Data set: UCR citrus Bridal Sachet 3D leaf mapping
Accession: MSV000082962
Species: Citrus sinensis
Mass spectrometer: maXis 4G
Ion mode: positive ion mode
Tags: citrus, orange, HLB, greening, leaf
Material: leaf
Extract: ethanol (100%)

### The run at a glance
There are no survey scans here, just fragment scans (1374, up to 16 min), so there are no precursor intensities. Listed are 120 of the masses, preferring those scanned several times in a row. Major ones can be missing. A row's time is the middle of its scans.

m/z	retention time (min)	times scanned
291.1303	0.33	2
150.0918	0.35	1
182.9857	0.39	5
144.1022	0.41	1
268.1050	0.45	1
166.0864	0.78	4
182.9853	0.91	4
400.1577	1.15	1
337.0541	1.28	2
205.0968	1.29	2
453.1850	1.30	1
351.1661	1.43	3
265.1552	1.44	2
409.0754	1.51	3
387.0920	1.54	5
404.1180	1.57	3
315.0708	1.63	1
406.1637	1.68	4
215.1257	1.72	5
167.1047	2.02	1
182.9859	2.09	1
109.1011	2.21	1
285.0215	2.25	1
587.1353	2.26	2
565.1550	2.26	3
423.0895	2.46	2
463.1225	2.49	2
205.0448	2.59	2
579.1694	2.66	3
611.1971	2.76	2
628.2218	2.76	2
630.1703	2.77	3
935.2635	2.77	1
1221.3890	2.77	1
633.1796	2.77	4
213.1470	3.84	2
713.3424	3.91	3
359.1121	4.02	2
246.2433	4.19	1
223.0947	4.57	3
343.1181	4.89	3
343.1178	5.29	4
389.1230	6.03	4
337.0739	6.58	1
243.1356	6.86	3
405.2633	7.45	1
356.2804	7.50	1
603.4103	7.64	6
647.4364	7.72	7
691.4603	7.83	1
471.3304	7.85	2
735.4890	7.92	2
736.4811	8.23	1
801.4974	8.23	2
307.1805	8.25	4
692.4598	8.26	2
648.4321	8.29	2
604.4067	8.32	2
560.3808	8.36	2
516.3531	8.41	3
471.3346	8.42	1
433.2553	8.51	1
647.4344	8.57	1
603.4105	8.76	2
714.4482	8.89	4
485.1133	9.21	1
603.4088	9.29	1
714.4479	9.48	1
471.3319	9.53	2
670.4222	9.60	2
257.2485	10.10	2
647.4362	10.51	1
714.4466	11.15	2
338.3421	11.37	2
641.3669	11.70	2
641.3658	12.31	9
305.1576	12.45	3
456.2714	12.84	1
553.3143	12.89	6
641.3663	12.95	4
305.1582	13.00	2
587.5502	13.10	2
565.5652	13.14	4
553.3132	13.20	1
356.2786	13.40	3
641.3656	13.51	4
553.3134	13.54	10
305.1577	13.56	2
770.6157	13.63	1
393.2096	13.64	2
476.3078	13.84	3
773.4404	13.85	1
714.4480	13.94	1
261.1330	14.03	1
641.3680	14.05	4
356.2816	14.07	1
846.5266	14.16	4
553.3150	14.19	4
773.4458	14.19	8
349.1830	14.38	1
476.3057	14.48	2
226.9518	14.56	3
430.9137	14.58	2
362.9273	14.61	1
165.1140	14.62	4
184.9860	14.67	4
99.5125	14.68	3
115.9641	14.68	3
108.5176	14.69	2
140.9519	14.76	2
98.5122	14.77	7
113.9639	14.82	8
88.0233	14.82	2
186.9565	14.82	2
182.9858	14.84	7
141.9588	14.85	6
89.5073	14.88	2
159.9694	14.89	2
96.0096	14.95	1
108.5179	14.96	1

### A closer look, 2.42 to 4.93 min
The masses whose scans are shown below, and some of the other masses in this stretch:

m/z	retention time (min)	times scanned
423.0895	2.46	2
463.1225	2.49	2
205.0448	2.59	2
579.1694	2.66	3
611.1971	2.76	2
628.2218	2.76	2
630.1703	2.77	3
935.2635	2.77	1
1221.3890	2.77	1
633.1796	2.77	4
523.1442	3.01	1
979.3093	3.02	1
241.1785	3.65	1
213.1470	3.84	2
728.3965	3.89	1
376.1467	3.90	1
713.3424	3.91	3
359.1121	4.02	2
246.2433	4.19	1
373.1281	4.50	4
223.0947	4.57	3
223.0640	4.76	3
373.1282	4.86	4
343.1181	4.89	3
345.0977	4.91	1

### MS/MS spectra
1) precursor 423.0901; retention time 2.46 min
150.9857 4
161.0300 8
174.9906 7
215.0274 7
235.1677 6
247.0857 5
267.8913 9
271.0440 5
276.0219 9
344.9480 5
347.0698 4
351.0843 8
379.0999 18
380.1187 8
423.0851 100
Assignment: Ion formula probably C17H20NaO11+. A better scan would help confirm this.

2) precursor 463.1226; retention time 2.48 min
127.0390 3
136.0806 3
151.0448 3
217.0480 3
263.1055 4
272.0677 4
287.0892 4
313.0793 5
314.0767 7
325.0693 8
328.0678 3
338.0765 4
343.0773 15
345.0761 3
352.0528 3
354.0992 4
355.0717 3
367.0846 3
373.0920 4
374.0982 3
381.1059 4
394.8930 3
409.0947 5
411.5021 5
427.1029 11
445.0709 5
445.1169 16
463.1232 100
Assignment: Assigned ions: 427.1029 C22H19O9+, 373.0920 C19H17O8+, 343.0773 C18H15O7+, 325.0693 C18H13O6+, 287.0892 C16H15O5+, 263.1055 C18H15O2+. Ion formula C22H23O11+; adduct and structure open.

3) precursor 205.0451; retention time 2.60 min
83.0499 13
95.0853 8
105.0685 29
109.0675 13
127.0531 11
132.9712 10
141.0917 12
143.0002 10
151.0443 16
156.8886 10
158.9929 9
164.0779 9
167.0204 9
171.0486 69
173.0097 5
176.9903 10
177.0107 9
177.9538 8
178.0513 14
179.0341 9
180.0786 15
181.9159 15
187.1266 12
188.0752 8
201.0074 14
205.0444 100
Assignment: No confident match or formula.

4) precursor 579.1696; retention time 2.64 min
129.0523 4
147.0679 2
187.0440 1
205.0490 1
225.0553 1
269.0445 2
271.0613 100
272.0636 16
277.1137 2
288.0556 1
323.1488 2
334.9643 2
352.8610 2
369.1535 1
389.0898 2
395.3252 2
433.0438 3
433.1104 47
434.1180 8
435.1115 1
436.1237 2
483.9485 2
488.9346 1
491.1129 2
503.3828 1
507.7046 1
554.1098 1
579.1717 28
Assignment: Fragments: 433.1104 C21H21O10+, 271.0613 C15H11O5+. [M+H]+ of C27H30O14; a weak lead is Isorhoifolin, CC1OC(OCC2OC(Oc3cc(O)c4c(=O)cc(-c5ccc(O)cc5)oc4c3)C(O)C(O)C2O)C(O)C(O)C1O or something close to it. Confidence 0.67.

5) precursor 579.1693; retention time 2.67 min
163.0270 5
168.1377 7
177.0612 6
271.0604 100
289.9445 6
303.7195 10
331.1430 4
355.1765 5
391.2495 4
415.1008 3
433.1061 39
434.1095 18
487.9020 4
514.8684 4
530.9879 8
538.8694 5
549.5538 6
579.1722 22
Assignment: C27H31O14+; most likely C27H30O14 as [M+H]+. No structure assigned. A better scan would help confirm this. Confidence 0.74.

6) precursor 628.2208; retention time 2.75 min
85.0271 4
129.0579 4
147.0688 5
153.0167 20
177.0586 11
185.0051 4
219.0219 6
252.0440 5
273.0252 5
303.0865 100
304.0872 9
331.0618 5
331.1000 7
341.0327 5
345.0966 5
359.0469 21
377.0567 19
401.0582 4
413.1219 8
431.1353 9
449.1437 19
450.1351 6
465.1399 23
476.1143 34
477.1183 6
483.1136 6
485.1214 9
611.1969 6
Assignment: Ion formula C28H38NO15+; adduct and structure open. Confidence 1.00.

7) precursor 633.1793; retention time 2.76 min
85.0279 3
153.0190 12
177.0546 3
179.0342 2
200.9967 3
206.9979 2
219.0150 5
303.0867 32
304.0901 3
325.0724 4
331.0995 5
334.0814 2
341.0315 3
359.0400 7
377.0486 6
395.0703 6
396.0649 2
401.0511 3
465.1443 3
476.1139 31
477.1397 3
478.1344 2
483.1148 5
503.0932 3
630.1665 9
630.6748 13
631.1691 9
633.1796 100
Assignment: Peaks explained: 483.1148 C21H23O13+, 395.0703 C19H16NaO8+, 303.0867 C16H15O6+, 153.0190 C7H5O4+. Likely COc1cc(C2CC(=O)c3c(O)cc(OC4OC(CO)C(O)C(O)C4OC4OC(C)C(O)C(O)C4O)cc3O2)ccc1O or a close isomer (C28H34O15, [M+Na]+). Confidence 0.79.

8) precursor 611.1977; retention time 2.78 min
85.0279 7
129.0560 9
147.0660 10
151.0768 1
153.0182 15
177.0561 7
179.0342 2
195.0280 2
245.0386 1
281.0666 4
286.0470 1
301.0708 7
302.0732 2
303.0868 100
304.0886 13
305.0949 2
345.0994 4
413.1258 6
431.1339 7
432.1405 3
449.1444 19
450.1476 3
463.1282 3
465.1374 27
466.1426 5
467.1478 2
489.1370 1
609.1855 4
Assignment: Comes out with scan 7, and the two masses fit one molecule, C28H34O15, as [M+Na]+ there and [M+H]+ here. Without that clue: Assigned product ions: 465.1374 C22H25O11+, 303.0868 C16H15O6+, 153.0182 C7H5O4+. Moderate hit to Hesperidin, COc1ccc(C2CC(=O)c3c(O)cc(OC4OC(COC5OC(C)C(O)C(O)C5O)C(O)C(O)C4O)cc3O2)cc1O; C28H34O15 as [M+H]+. The formula is firmer than the structure. Could also be Neohesperidin (COc1ccc(C2CC(=O)c3c(O)cc(OC4OC(CO)C(O)C(O)C4OC4OC(C)C(O)C(O)C4O)cc3O2)cc1O).

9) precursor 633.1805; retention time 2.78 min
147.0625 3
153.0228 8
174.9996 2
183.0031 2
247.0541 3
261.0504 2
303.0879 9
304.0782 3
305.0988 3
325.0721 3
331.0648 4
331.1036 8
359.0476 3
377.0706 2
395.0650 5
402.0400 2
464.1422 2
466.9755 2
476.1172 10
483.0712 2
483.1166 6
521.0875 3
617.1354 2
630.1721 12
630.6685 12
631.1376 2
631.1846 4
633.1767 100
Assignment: Fragments: 359.0476 C10H15O14+, 331.1036 C14H19O9+, 303.0879 C16H15O6+, 261.0504 C15H10NaO3+. Ion formula probably C28H34NaO15+. Confidence 0.69.
Chance of each structure for C28H34O15 [M+Na]+:
  7% Hesperidin, COc1ccc(C2CC(=O)c3c(O)cc(OC4OC(COC5OC(C)C(O)C(O)C5O)C(O)C(O)C4O)cc3O2)cc1O
  3% COc1cc(O)cc(C2CC(=O)c3c(O)cc(OC4OC(CO)C(O)C(O)C4OC4OC(C)C(O)C(O)C4O)cc3O2)c1
  90% something else

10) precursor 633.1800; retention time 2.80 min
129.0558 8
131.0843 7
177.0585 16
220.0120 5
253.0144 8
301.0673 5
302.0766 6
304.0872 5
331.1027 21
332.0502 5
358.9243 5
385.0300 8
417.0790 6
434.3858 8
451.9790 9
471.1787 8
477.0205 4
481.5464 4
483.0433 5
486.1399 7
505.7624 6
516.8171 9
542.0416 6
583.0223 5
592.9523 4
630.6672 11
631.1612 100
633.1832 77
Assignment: Peaks explained: 483.0433 C19H15O15+, 331.1027 C14H19O9+, 131.0843 C10H11+. Ion formula probably C28H34NaO15+.

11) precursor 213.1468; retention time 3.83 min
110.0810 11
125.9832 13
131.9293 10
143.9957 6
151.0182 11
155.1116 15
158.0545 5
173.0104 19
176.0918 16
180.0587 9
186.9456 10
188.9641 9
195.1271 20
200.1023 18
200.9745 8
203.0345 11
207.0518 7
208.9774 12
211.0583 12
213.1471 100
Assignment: Ion formula C10H22NaO3+; adduct and structure open. Another ion of the same compound would help confirm this. Much of the strong signal is not assigned to this ion.

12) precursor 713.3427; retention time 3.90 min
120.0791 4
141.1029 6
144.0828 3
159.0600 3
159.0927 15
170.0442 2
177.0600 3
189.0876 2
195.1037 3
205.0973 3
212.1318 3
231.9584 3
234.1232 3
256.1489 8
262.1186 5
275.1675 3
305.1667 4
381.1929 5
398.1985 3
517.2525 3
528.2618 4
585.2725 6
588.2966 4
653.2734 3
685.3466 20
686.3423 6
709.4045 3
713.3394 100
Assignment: C37H45N8O7+; most likely C37H44N8O7 as [M+H]+. No structure assigned. A better scan would help confirm this. Confidence 0.92.
Chance of each structure for C37H44N8O7 [M+H]+:
  19% CC1NC(=O)CNC(=O)CNC(=O)C(Cc2ccccc2)NC(=O)C(Cc2c[nH]c3ccccc23)NC(=O)C2CCCN2C(=O)C2CCCN2C1=O (in silico)
  81% something else

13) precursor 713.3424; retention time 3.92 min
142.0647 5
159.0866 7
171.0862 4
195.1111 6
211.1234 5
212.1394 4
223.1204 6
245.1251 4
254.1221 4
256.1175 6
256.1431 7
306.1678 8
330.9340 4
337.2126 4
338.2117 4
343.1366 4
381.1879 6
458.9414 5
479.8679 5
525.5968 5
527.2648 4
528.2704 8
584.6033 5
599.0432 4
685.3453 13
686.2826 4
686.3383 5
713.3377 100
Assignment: C37H45N8O7+; most likely C37H44N8O7 as [M+H]+. No structure assigned. Confidence 0.93. Class: Carboxylic acids and derivatives. A better scan would help confirm this.
Chance of each structure for C37H44N8O7 [M+H]+:
  19% CC1NC(=O)CNC(=O)CNC(=O)C(Cc2ccccc2)NC(=O)C(Cc2c[nH]c3ccccc23)NC(=O)C2CCCN2C(=O)C2CCCN2C1=O (in silico)
  81% something else

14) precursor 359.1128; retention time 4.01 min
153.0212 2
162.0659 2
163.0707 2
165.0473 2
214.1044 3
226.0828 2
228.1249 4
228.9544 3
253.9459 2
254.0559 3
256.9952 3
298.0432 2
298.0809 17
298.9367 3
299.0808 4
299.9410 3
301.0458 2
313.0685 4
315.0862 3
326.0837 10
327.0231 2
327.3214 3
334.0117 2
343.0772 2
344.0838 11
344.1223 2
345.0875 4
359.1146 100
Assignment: C19H19O7+; most likely C19H18O7 as [M+H]+. No structure assigned.

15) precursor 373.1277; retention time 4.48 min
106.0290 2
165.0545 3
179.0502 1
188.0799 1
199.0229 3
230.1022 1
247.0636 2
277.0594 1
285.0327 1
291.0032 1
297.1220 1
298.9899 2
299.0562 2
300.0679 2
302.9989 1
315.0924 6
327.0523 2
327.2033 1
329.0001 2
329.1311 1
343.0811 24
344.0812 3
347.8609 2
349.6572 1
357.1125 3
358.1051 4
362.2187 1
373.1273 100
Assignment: Assigned product ions: 343.0811 C18H15O7+, 299.0562 C16H11O6+, 199.0229 C8H7O6+, 165.0545 C9H9O3+. C20H21O7+; most likely C20H20O7 as [M+H]+. No structure assigned. Confidence 0.91.

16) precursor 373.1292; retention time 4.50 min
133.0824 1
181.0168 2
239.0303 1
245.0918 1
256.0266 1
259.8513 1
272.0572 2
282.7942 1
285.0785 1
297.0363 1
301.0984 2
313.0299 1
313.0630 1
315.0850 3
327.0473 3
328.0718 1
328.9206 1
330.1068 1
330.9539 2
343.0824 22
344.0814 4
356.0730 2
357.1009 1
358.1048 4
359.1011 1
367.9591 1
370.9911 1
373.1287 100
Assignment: Fragment formulas: 343.0824 C18H15O7+, 315.0850 C17H15O6+. C20H21O7+; most likely C20H20O7 as [M+H]+. No structure assigned. Confidence 0.82.

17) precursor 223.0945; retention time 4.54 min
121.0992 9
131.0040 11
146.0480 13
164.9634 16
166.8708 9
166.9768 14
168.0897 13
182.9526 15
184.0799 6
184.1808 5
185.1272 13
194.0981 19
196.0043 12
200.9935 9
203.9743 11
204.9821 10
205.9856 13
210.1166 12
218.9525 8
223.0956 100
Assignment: Ion formula C10H16NaO4+; adduct and structure open. Another ion of the same compound would help confirm this. Much of the strong signal is not assigned to this ion.

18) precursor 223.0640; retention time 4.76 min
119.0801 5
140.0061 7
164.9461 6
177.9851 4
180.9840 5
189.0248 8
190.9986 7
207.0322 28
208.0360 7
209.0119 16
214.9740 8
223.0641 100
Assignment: Reads as siloxane background ion. A better scan would help confirm this. Confidence 0.93.

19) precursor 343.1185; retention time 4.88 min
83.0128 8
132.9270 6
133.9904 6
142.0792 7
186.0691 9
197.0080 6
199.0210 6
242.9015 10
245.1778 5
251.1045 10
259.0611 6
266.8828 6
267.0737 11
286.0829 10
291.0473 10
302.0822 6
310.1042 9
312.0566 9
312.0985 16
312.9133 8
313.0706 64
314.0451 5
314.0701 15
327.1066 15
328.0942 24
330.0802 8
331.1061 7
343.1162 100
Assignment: Assigned product ions: 313.0706 C17H13O6+, 251.1045 C17H15O2+, 83.0128 C4H3O2+. Ion formula probably C19H19O6+.

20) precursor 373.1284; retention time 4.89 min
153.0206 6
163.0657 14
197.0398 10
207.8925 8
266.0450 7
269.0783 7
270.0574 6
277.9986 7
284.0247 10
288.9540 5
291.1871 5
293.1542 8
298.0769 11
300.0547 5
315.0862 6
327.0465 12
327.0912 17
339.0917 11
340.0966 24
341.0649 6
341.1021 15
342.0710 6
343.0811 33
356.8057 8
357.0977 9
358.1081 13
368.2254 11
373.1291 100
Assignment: Assigned ions: 357.0977 C19H17O7+, 343.0811 C18H15O7+, 341.1021 C19H17O6+. C20H21O7+; most likely C20H20O7 as [M+H]+. No structure assigned.

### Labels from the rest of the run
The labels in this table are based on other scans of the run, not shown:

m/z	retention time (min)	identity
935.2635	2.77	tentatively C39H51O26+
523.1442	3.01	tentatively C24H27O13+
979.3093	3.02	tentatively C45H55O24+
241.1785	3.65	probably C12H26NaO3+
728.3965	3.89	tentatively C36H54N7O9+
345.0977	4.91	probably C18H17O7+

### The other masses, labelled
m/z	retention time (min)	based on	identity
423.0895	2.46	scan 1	tentatively C17H20NaO11+
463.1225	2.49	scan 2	probably C22H23O11+
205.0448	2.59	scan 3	no label
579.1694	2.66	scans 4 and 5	tentatively Isorhoifolin or an isomer, C27H30O14 [M+H]+
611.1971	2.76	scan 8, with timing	tentatively Hesperidin or an isomer, C28H34O15 [M+H]+, though it may just be [M+H]+ of the molecule that gives 633.1796 (C28H34O15)
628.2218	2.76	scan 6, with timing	probably [M+NH4]+ of the molecule that gives 633.1796 (C28H34O15)
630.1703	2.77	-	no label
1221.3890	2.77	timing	probably [2M+H]+ of the molecule that gives 633.1796 (C28H34O15)
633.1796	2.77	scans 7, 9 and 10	likely COc1cc(C2CC(=O)c3c(O)cc(OC4OC(CO)C(O)C(O)C4OC4OC(C)C(O)C(O)C4O)cc3O2)ccc1O or an isomer, C28H34O15 [M+Na]+
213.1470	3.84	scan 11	probably C10H22NaO3+ (the spectrum may be mixed)
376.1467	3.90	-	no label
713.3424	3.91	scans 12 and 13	probably C37H44N8O7 [M+H]+
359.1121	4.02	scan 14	probably C19H18O7 [M+H]+
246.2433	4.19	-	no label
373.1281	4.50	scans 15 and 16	probably C20H20O7 [M+H]+
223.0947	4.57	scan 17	probably C10H16NaO4+ (the spectrum may be mixed)
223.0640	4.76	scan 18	probably a siloxane background ion
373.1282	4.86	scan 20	probably C20H20O7 [M+H]+
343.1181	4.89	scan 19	tentatively C19H19O6+

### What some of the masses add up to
- At 2.77 min, 3 masses probably come from one molecule, likely COc1cc(C2CC(=O)c3c(O)cc(OC4OC(CO)C(O)C(O)C4OC4OC(C)C(O)C(O)C4O)cc3O2)ccc1O or an isomer (C28H34O15): 633.1796 [M+Na]+, 628.2218 [M+NH4]+ and 1221.3890 [2M+H]+.